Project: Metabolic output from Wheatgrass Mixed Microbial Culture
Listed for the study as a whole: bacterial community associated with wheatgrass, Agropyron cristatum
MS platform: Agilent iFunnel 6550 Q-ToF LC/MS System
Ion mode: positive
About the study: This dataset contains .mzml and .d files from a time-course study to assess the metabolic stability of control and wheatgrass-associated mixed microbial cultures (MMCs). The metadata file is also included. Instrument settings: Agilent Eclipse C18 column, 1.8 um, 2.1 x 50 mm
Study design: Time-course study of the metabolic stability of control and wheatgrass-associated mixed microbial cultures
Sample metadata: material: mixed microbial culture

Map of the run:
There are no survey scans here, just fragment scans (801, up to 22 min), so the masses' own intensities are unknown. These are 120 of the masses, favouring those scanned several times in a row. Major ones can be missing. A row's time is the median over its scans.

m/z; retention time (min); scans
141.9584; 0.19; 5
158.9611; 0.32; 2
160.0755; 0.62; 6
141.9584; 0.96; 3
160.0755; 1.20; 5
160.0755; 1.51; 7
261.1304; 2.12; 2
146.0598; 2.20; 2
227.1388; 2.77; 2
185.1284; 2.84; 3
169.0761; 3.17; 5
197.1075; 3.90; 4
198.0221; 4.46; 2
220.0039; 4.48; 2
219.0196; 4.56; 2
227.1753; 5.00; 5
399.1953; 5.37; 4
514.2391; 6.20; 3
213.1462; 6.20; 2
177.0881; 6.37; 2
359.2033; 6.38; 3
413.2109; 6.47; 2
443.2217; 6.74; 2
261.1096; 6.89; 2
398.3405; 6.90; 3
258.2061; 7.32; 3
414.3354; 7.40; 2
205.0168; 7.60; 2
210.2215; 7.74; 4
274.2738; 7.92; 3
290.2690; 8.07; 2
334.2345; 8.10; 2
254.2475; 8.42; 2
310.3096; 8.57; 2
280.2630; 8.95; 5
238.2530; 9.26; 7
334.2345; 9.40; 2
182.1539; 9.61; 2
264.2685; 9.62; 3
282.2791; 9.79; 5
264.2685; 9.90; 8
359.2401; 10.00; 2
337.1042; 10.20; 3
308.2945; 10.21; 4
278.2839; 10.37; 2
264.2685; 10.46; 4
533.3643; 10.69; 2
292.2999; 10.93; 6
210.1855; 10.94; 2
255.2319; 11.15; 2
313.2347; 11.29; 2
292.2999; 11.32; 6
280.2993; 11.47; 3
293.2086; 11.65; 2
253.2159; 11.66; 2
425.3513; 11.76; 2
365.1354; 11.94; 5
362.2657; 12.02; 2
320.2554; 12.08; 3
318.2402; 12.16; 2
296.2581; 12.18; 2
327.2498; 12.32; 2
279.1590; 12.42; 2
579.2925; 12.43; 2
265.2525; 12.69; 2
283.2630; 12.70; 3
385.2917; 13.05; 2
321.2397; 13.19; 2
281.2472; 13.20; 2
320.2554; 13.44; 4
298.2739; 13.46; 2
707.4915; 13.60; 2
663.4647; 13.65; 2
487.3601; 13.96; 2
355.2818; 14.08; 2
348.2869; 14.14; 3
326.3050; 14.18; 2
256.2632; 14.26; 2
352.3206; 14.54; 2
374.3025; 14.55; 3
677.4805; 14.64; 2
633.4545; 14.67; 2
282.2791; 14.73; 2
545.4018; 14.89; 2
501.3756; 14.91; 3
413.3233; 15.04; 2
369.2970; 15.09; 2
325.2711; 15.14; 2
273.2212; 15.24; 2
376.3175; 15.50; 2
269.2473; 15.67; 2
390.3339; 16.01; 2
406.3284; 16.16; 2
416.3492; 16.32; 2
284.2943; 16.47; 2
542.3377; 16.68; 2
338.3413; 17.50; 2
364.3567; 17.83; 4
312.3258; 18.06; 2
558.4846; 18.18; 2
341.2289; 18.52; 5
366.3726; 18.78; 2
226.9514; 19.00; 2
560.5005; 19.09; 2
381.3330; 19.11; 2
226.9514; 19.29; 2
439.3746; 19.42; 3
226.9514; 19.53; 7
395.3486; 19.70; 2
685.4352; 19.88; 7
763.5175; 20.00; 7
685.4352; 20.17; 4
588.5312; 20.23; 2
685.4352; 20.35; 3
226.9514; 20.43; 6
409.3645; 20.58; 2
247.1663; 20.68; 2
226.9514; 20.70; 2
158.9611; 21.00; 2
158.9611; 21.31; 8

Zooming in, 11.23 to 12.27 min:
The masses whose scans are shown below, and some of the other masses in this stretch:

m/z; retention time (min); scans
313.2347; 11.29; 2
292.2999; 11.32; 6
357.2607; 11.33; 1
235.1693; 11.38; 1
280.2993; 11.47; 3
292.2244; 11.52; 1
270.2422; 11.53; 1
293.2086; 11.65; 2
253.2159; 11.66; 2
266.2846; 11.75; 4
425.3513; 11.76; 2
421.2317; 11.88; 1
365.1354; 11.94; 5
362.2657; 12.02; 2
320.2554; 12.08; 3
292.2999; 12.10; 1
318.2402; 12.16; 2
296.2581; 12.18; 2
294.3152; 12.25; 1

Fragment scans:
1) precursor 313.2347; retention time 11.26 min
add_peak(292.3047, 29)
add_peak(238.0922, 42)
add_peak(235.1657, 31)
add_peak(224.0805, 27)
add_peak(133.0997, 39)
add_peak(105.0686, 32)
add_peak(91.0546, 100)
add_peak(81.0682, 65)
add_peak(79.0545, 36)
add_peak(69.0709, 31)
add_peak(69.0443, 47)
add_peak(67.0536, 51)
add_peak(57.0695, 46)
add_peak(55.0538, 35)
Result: Fragments with one fitting formula: 91.0546 C7H7+, 79.0545 C6H7+, 69.0443 C3H5N2+, 67.0536 C5H7+, 57.0695 C4H9+, 55.0538 C4H7+. No confident formula. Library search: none.

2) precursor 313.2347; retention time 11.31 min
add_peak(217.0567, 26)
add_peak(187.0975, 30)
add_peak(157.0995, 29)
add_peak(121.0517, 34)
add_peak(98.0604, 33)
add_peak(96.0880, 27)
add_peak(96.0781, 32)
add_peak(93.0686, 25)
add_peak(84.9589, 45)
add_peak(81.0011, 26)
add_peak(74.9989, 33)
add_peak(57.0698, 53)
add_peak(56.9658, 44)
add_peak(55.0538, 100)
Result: Fragments with one fitting formula: 98.0604 C5H8NO+, 57.0698 C4H9+, 55.0538 C4H7+. No confident formula. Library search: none.

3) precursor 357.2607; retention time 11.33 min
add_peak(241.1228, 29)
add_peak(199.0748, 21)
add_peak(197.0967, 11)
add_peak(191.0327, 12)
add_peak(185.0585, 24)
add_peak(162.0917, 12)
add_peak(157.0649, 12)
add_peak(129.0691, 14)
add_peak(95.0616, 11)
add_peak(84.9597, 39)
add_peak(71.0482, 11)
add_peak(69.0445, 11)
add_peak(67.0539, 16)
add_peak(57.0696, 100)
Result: Fragments with one fitting formula: 129.0691 C10H9+, 69.0445 C3H5N2+, 67.0539 C5H7+, 57.0696 C4H9+. No confident formula. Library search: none.

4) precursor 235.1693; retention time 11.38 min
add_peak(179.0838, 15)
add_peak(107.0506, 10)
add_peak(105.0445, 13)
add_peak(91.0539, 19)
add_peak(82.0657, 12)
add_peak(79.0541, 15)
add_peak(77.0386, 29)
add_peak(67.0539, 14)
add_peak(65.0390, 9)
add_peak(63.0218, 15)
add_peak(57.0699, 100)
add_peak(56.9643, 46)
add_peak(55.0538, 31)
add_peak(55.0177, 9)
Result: C15H23O2+; most likely C15H22O2 as [M+H]+. No structure assigned.
Chance of each structure for C15H22O2 [M+H]+:
3,5-Ditert-butyl-4-hydroxybenzaldehyde, CC(C)(C)c1cc(C=O)cc(C(C)(C)C)c1O: 26%
3,5-Di-tert-butylsalicylaldehyde, CC(C)(C)c1cc(C=O)c(O)c(C(C)(C)C)c1: 17%
CC(C)(C)c1cc(C=O)cc(C(C)(C)CO)c1 (in silico): 6%
not listed: 51%
Peak formulas, by exact mass:
91.0539: C7H7+
79.0541: C6H7+
77.0386: C6H5+
67.0539: C5H7+
65.0390: C5H5+
63.0218: C5H3+
57.0699: C4H9+
55.0538: C4H7+
55.0177: C3H3O+

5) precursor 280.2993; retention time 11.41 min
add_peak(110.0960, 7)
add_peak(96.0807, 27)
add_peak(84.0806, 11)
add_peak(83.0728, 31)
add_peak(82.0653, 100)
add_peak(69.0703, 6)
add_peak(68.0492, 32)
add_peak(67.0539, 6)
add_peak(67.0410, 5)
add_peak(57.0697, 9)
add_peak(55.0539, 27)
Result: C19H38N+; most likely C19H37N as [M+H]+. No structure assigned.
Chance of each structure for C19H37N [M+H]+:
CCCCCCCCCCCCCCC1CCN=C1C (in silico): 11%
6-tetradecyl-2,3,4,5-tetrahydropyridine, CCCCCCCCCCCCCCC1=NCCCC1: 6%
not listed: 83%
Peak formulas, by exact mass:
110.0960: C7H12N+
96.0807: C6H10N+
84.0806: C5H10N+
82.0653: C5H8N+
69.0703: C5H9+
68.0492: C4H6N+
67.0539: C5H7+
57.0697: C4H9+
55.0539: C4H7+

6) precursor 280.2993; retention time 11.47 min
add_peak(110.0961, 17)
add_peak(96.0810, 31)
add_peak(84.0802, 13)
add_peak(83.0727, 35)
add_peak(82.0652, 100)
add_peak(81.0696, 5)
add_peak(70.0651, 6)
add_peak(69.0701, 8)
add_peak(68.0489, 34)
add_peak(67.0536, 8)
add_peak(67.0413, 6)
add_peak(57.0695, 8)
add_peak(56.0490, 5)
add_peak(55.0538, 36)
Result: C19H38N+; most likely C19H37N as [M+H]+. No structure assigned.
Chance of each structure for C19H37N [M+H]+:
CCCCCCCCCCCCCCC1CCN=C1C (in silico): 11%
6-tetradecyl-2,3,4,5-tetrahydropyridine, CCCCCCCCCCCCCCC1=NCCCC1: 6%
not listed: 83%
Peak formulas, by exact mass:
110.0961: C7H12N+
96.0810: C6H10N+
84.0802: C5H10N+
82.0652: C5H8N+
81.0696: C6H9+
70.0651: C4H8N+
69.0701: C5H9+
68.0489: C4H6N+
67.0536: C5H7+
57.0695: C4H9+
56.0490: C3H6N+
55.0538: C4H7+

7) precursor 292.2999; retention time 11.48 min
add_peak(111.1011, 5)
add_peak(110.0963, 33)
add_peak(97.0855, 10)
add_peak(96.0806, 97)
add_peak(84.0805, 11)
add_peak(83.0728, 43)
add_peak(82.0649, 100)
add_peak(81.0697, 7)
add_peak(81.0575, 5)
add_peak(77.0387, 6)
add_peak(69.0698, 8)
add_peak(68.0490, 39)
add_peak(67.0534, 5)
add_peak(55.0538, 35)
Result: C20H38N+; most likely C20H37N as [M+H]+. No structure assigned.
Chance of each structure for C20H37N [M+H]+:
CCCCCCC=CCCCCCCCC1CCN=C1C (in silico): 10%
not listed: 90%
Peak formulas, by exact mass:
110.0963: C7H12N+
96.0806: C6H10N+
84.0805: C5H10N+
82.0649: C5H8N+
81.0697: C6H9+
77.0387: C6H5+
69.0698: C5H9+
68.0490: C4H6N+
67.0534: C5H7+
55.0538: C4H7+

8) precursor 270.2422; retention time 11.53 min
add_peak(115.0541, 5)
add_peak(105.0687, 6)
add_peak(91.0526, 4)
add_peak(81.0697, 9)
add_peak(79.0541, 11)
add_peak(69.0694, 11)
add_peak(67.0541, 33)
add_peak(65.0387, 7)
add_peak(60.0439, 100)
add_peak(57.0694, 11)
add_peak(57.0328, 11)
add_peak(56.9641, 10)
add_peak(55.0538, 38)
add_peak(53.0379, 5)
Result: C16H32NO2+; most likely C16H31NO2 as [M+H]+. No structure assigned.
Peak formulas, by exact mass:
105.0687: C8H9+
81.0697: C6H9+
79.0541: C6H7+
69.0694: C5H9+
67.0541: C5H7+
65.0387: C5H5+
60.0439: C2H6NO+
57.0694: C4H9+
57.0328: C3H5O+
55.0538: C4H7+
53.0379: C4H5+

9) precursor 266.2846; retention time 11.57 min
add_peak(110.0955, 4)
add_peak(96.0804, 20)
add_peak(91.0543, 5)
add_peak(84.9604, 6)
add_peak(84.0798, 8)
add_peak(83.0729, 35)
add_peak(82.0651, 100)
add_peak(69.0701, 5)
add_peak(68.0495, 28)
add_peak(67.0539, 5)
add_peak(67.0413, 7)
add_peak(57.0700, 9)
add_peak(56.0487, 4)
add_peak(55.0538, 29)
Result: [M+H]+ of C18H35N; a weak lead is 5-methyl-4-tridecyl-3,4-dihydro-2H-pyrrole, CCCCCCCCCCCCCC1CCN=C1C or something close to it.
Peak formulas, by exact mass:
110.0955: C7H12N+
96.0804: C6H10N+
84.0798: C5H10N+
82.0651: C5H8N+
69.0701: C5H9+
68.0495: C4H6N+
67.0539: C5H7+
57.0700: C4H9+
56.0487: C3H6N+
55.0538: C4H7+

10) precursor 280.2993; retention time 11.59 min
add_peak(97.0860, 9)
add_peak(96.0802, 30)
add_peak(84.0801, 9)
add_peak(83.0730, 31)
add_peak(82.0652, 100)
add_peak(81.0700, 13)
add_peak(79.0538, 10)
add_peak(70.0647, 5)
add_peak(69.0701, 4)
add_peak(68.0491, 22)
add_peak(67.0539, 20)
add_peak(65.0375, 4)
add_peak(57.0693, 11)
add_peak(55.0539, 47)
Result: C19H38N+; most likely C19H37N as [M+H]+. No structure assigned.
Chance of each structure for C19H37N [M+H]+:
CCCCCCCCCCCCCCC1CCN=C1C (in silico): 11%
6-tetradecyl-2,3,4,5-tetrahydropyridine, CCCCCCCCCCCCCCC1=NCCCC1: 6%
not listed: 83%
Peak formulas, by exact mass:
96.0802: C6H10N+
84.0801: C5H10N+
82.0652: C5H8N+
81.0700: C6H9+
79.0538: C6H7+
70.0647: C4H8N+
69.0701: C5H9+
68.0491: C4H6N+
67.0539: C5H7+
65.0375: C5H5+
57.0693: C4H9+
55.0539: C4H7+

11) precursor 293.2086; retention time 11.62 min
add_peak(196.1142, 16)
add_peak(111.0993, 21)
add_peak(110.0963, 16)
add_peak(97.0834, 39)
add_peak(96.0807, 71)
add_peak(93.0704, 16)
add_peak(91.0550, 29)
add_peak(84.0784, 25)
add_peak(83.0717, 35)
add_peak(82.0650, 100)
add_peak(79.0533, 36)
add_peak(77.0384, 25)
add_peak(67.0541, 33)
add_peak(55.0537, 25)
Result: Fragments with one fitting formula: 93.0704 C7H9+, 82.0650 C5H8N+, 77.0384 C6H5+, 67.0541 C5H7+, 55.0537 C4H7+. No confident formula. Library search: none.

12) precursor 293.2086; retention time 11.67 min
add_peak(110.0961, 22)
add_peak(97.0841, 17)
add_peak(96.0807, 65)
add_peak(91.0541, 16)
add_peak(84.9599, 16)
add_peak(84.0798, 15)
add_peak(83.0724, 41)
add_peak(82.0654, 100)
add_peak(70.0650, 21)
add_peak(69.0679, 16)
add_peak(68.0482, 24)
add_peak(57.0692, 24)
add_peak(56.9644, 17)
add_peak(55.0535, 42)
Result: Fragments with one fitting formula: 91.0541 C7H7+, 84.0798 C5H10N+, 82.0654 C5H8N+, 70.0650 C4H8N+, 57.0692 C4H9+, 55.0535 C4H7+. No confident formula. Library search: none.

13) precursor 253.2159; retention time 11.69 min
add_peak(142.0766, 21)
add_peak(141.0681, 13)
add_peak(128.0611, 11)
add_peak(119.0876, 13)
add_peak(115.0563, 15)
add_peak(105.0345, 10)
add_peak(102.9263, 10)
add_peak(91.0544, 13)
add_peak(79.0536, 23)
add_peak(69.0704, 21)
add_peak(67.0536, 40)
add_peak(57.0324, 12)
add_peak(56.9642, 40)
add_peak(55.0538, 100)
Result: Composition C16H29O2+; not identified further.
Chance of each structure for C16H28O2 [M+H]+:
9E,11-Tetradecadienyl acetate, CCC=CC=CCCCCCCCCOC(C)=O: 11%
not listed: 89%
Peak formulas, by exact mass:
91.0544: C7H7+
79.0536: C6H7+
69.0704: C5H9+
67.0536: C5H7+
57.0324: C3H5O+
55.0538: C4H7+

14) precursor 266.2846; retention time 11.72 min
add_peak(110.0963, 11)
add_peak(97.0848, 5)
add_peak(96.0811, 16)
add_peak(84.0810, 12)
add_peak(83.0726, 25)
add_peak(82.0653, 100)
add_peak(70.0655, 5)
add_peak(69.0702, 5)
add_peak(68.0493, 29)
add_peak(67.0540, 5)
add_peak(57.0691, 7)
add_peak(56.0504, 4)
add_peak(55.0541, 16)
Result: [M+H]+ of C18H35N; a weak lead is 5-methyl-4-tridecyl-3,4-dihydro-2H-pyrrole, CCCCCCCCCCCCCC1CCN=C1C or something close to it.
Peak formulas, by exact mass:
110.0963: C7H12N+
96.0811: C6H10N+
84.0810: C5H10N+
82.0653: C5H8N+
70.0655: C4H8N+
69.0702: C5H9+
68.0493: C4H6N+
67.0540: C5H7+
57.0691: C4H9+
55.0541: C4H7+

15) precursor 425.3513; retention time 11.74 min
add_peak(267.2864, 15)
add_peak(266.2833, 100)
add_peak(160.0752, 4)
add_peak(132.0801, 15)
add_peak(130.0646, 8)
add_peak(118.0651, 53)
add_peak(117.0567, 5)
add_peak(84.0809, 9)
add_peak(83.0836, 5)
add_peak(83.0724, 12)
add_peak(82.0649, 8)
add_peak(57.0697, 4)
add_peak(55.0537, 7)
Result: Fragments with one fitting formula: 132.0801 C9H10N+, 130.0646 C9H8N+, 118.0651 C8H8N+, 84.0809 C5H10N+, 82.0649 C5H8N+, 55.0537 C4H7+. Formula candidates: C28H45N2O+, score 0.16. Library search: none.

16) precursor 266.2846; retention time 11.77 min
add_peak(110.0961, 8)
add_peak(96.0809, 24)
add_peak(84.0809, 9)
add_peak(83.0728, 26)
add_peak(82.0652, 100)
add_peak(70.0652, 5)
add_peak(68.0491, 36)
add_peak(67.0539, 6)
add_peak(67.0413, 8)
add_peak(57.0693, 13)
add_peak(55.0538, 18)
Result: [M+H]+ of C18H35N; a weak lead is 5-methyl-4-tridecyl-3,4-dihydro-2H-pyrrole, CCCCCCCCCCCCCC1CCN=C1C or something close to it.
Peak formulas, by exact mass:
110.0961: C7H12N+
96.0809: C6H10N+
84.0809: C5H10N+
82.0652: C5H8N+
70.0652: C4H8N+
68.0491: C4H6N+
67.0539: C5H7+
57.0693: C4H9+
55.0538: C4H7+

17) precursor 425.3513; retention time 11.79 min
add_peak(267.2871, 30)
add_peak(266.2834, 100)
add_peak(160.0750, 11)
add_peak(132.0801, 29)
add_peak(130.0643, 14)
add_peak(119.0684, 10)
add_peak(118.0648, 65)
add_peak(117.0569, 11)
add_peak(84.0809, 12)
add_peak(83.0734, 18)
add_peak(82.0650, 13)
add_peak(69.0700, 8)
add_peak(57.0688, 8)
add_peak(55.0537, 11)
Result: Fragments with one fitting formula: 132.0801 C9H10N+, 130.0643 C9H8N+, 118.0648 C8H8N+, 84.0809 C5H10N+, 82.0650 C5H8N+, 69.0700 C5H9+, 55.0537 C4H7+. Formula candidates: C28H45N2O+, score 0.38. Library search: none.

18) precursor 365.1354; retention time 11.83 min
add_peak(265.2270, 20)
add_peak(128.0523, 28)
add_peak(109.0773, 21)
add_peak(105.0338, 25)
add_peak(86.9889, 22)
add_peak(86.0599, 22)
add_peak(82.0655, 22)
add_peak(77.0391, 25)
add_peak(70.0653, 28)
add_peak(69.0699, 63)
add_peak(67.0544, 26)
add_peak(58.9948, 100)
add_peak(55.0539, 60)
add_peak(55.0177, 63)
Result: Fragments with one fitting formula: 86.0599 C4H8NO+, 82.0655 C5H8N+, 77.0391 C6H5+, 70.0653 C4H8N+, 69.0699 C5H9+, 67.0544 C5H7+, 55.0539 C4H7+, 55.0177 C3H3O+. Formula candidates: C18H25N2O2S2+, score 0.34. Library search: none.

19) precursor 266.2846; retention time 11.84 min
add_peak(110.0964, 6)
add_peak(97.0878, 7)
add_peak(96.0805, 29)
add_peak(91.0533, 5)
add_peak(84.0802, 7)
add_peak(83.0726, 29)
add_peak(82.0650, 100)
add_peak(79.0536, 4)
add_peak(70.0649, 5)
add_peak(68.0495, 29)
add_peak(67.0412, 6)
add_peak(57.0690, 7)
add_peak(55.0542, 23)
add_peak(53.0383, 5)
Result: [M+H]+ of C18H35N; a weak lead is 5-methyl-4-tridecyl-3,4-dihydro-2H-pyrrole, CCCCCCCCCCCCCC1CCN=C1C or something close to it.
Peak formulas, by exact mass:
110.0964: C7H12N+
96.0805: C6H10N+
84.0802: C5H10N+
82.0650: C5H8N+
79.0536: C6H7+
70.0649: C4H8N+
68.0495: C4H6N+
57.0690: C4H9+
55.0542: C4H7+
53.0383: C4H5+

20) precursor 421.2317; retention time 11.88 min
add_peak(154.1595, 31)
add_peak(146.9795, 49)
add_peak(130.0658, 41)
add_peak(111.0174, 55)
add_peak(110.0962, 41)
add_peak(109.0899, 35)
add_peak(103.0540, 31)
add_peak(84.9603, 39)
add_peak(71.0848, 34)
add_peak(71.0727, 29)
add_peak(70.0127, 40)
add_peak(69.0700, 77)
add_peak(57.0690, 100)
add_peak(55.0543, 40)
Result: Fragments with one fitting formula: 154.1595 C10H20N+, 110.0962 C7H12N+, 103.0540 C8H7+, 71.0848 C5H11+, 69.0700 C5H9+, 57.0690 C4H9+, 55.0543 C4H7+. No confident formula. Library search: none.

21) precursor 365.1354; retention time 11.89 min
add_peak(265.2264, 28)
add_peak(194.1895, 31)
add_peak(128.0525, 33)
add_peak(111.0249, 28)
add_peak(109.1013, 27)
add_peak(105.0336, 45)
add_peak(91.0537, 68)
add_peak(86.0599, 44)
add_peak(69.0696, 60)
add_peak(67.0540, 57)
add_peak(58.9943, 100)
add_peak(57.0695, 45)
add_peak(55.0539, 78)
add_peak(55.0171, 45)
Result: Tentative composition C20H22NaO5+. This scan alone may not settle the call. Some main peaks are unassigned, so the spectrum may be mixed.

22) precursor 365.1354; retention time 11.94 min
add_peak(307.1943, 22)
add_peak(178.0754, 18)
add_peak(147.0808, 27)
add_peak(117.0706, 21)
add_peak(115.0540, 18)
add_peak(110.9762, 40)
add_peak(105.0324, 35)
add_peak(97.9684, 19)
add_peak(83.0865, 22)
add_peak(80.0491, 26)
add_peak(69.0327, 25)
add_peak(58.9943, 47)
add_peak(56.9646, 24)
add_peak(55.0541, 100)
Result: Tentative composition C20H22NaO5+. This scan alone may not settle the call. Some main peaks are unassigned, so the spectrum may be mixed.

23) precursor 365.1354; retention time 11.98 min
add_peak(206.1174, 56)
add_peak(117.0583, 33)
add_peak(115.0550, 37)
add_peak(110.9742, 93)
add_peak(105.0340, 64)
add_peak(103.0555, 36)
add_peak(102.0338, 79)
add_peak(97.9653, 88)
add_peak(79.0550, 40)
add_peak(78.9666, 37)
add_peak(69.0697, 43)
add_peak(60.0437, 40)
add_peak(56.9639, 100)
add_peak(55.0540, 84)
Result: Fragments with one fitting formula: 102.0338 C7H4N+, 69.0697 C5H9+, 60.0437 C2H6NO+, 55.0540 C4H7+. No confident formula. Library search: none.

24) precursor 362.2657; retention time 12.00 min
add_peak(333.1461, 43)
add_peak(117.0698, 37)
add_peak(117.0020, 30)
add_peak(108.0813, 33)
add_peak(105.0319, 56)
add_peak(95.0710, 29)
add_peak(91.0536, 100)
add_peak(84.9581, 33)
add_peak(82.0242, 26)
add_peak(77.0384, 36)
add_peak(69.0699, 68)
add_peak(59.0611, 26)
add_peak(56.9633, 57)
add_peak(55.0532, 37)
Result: Fragments with one fitting formula: 117.0698 C9H9+, 108.0813 C7H10N+, 91.0536 C7H7+, 77.0384 C6H5+, 69.0699 C5H9+. No confident formula. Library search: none.

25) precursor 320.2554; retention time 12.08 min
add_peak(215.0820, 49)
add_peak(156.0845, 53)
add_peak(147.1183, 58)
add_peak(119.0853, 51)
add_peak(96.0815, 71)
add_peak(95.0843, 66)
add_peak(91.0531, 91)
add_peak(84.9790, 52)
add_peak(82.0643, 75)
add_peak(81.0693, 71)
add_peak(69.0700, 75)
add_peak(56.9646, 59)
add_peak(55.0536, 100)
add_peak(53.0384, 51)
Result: Fragments with one fitting formula: 119.0853 C9H11+, 82.0643 C5H8N+, 81.0693 C6H9+, 69.0700 C5H9+, 55.0536 C4H7+, 53.0384 C4H5+. No confident formula. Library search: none.

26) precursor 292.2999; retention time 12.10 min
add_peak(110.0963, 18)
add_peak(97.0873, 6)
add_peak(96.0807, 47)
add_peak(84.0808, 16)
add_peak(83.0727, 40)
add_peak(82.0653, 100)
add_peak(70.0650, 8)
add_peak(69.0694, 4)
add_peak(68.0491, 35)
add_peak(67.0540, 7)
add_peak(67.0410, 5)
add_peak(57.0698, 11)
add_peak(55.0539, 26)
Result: C20H38N+; most likely C20H37N as [M+H]+. No structure assigned.
Chance of each structure for C20H37N [M+H]+:
CCCCCCC=CCCCCCCCC1CCN=C1C (in silico): 10%
not listed: 90%
Peak formulas, by exact mass:
110.0963: C7H12N+
96.0807: C6H10N+
84.0808: C5H10N+
82.0653: C5H8N+
70.0650: C4H8N+
69.0694: C5H9+
68.0491: C4H6N+
67.0540: C5H7+
57.0698: C4H9+
55.0539: C4H7+

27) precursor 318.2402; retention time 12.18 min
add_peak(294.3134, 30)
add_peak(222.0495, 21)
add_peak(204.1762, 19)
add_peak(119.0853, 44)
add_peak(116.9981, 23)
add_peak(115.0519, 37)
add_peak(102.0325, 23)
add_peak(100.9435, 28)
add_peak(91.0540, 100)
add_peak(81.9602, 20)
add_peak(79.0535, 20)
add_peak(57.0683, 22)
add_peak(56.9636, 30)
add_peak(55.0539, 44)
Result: Composition C18H33NNaO2+; not identified further. Another ion of the same compound would help confirm this. Some main peaks are unassigned, so the spectrum may be mixed.

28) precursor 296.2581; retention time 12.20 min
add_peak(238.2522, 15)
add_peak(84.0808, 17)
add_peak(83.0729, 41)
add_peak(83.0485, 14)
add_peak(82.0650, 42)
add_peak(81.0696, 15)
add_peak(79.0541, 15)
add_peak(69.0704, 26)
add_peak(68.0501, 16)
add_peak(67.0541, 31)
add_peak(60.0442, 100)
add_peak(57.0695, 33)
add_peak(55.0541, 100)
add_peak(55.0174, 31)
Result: C18H34NO2+; most likely C18H33NO2 as [M+H]+. No structure assigned.
Peak formulas, by exact mass:
238.2522: C16H32N+
84.0808: C5H10N+
83.0485: C5H7O+
82.0650: C5H8N+
81.0696: C6H9+
79.0541: C6H7+
69.0704: C5H9+
68.0501: C4H6N+
67.0541: C5H7+
60.0442: C2H6NO+
57.0695: C4H9+
55.0541: C4H7+
55.0174: C3H3O+

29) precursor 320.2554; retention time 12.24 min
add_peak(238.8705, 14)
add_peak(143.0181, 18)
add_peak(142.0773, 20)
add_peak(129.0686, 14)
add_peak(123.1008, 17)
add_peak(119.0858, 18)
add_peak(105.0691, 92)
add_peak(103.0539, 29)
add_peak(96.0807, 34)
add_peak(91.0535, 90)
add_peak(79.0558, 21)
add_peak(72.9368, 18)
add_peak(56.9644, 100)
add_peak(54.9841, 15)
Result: Fragments with one fitting formula: 119.0858 C9H11+, 105.0691 C8H9+, 103.0539 C8H7+, 96.0807 C6H10N+, 91.0535 C7H7+. No confident formula. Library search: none.

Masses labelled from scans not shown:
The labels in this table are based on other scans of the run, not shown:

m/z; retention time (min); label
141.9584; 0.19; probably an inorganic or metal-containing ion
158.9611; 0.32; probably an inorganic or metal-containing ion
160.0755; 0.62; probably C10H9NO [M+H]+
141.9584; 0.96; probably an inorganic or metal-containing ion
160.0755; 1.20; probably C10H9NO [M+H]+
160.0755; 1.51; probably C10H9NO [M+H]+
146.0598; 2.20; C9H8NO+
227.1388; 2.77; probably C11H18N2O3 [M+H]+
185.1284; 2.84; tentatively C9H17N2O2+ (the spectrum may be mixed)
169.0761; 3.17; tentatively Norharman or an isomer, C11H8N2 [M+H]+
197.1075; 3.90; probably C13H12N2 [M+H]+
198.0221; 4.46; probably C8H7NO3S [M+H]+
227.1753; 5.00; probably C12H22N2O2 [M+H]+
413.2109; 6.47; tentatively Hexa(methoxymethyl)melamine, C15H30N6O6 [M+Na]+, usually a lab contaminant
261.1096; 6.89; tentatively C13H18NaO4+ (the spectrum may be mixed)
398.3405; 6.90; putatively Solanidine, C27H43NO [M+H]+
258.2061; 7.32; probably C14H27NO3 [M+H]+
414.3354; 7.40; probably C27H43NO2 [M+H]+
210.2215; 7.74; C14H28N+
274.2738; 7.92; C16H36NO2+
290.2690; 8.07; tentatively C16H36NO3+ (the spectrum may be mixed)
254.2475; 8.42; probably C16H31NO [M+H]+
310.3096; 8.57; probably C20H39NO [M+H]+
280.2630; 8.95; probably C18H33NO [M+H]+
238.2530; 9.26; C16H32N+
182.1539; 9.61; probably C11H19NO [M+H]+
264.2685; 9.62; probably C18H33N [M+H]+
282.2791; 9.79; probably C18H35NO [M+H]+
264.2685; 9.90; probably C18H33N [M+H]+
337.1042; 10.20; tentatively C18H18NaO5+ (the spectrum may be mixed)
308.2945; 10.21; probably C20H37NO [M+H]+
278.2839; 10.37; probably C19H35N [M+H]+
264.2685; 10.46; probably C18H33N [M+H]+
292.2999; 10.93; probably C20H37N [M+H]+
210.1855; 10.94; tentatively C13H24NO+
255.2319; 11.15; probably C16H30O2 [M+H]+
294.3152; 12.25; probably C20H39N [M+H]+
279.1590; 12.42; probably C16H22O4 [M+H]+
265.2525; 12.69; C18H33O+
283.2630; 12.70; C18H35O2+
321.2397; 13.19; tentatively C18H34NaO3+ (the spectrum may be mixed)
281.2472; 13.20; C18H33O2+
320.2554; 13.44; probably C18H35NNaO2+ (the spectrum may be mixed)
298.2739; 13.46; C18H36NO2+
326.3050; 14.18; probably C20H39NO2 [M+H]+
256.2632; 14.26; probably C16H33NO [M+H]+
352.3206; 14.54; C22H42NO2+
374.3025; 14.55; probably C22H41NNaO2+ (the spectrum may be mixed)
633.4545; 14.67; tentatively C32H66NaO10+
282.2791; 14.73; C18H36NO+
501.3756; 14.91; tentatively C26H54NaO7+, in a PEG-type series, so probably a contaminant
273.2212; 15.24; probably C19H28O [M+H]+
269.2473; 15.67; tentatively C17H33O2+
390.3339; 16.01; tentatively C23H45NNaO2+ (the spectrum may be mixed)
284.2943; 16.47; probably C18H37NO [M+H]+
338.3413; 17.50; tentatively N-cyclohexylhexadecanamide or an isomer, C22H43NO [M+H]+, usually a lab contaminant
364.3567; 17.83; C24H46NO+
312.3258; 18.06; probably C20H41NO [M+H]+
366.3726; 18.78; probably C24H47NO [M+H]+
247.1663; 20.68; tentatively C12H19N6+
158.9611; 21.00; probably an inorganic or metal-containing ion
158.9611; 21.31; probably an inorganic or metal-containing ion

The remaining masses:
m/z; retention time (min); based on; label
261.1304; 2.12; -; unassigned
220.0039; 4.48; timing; probably [M+Na]+ of the molecule that gives 198.0221 (C8H7NO3S)
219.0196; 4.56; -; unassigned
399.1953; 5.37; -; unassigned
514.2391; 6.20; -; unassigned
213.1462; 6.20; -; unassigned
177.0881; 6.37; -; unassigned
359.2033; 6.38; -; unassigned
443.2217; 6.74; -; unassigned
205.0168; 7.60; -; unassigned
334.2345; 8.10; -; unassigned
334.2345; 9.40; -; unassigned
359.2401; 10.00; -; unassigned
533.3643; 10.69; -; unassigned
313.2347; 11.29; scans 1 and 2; unassigned
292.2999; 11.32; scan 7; probably C20H37N [M+H]+
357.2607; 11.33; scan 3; unassigned
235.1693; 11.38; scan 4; probably C15H22O2 [M+H]+
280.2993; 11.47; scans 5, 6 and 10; probably C19H37N [M+H]+
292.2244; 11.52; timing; probably [M+Na]+ of the molecule that gives 270.2422 (C16H31NO2)
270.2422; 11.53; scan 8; probably C16H31NO2 [M+H]+
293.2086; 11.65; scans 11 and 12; unassigned
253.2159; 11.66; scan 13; C16H29O2+
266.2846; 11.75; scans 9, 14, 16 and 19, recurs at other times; tentatively 5-methyl-4-tridecyl-3,4-dihydro-2H-pyrrole or an isomer, C18H35N [M+H]+ (perhaps background, or a peak's tail)
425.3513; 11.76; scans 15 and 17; unassigned
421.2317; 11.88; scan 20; unassigned
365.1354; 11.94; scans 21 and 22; tentatively C20H22NaO5+ (the spectrum may be mixed)
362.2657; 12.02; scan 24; unassigned
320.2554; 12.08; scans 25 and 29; unassigned
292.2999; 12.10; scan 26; probably C20H37N [M+H]+
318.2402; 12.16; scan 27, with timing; probably [M+Na]+ of the molecule that gives 296.2581 (C18H33NO2)
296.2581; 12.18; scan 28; probably C18H33NO2 [M+H]+
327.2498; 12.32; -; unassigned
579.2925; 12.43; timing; probably [2M+Na]+ of the molecule that gives 279.1590 (C16H22O4)
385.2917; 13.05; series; likely a PEG-type polymer or detergent, in a series 44.026 Da apart in neutral mass
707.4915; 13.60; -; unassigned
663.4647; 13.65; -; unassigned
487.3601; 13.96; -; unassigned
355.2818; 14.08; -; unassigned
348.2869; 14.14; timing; probably [M+Na]+ of the molecule that gives 326.3050 (C20H39NO2)
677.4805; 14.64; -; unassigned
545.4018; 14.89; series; likely a PEG-type polymer or detergent, in a series 44.026 Da apart in neutral mass
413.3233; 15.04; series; likely a PEG-type polymer or detergent, in a series 44.026 Da apart in neutral mass
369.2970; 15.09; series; likely a PEG-type polymer or detergent, in a series 44.026 Da apart in neutral mass
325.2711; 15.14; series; likely a PEG-type polymer or detergent, in a series 44.026 Da apart in neutral mass
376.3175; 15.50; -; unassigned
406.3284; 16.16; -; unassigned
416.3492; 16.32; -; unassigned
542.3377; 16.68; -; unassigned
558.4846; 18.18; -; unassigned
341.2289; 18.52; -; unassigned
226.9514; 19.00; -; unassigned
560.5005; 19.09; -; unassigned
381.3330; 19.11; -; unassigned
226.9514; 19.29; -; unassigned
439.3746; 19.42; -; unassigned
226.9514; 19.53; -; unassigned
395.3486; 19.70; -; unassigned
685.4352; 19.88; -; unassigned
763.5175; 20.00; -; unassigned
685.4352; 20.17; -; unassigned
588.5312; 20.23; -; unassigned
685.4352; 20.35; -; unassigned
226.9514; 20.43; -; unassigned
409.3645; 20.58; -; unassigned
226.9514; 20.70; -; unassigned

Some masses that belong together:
- At 4.46 min, 2 masses probably come from one molecule, C8H7NO3S: 198.0221 [M+H]+ and 220.0039 [M+Na]+.
- At 11.53 min, 2 masses probably come from one molecule, C16H31NO2: 270.2422 [M+H]+ and 292.2244 [M+Na]+.
- At 12.18 min, 2 masses probably come from one molecule, C18H33NO2: 296.2581 [M+H]+ and 318.2402 [M+Na]+.
- At 12.42 min, 2 masses probably come from one molecule, C16H22O4: 279.1590 [M+H]+ and 579.2925 [2M+Na]+.
- At 14.18 min, 2 masses probably come from one molecule, C20H39NO2: 326.3050 [M+H]+ and 348.2869 [M+Na]+.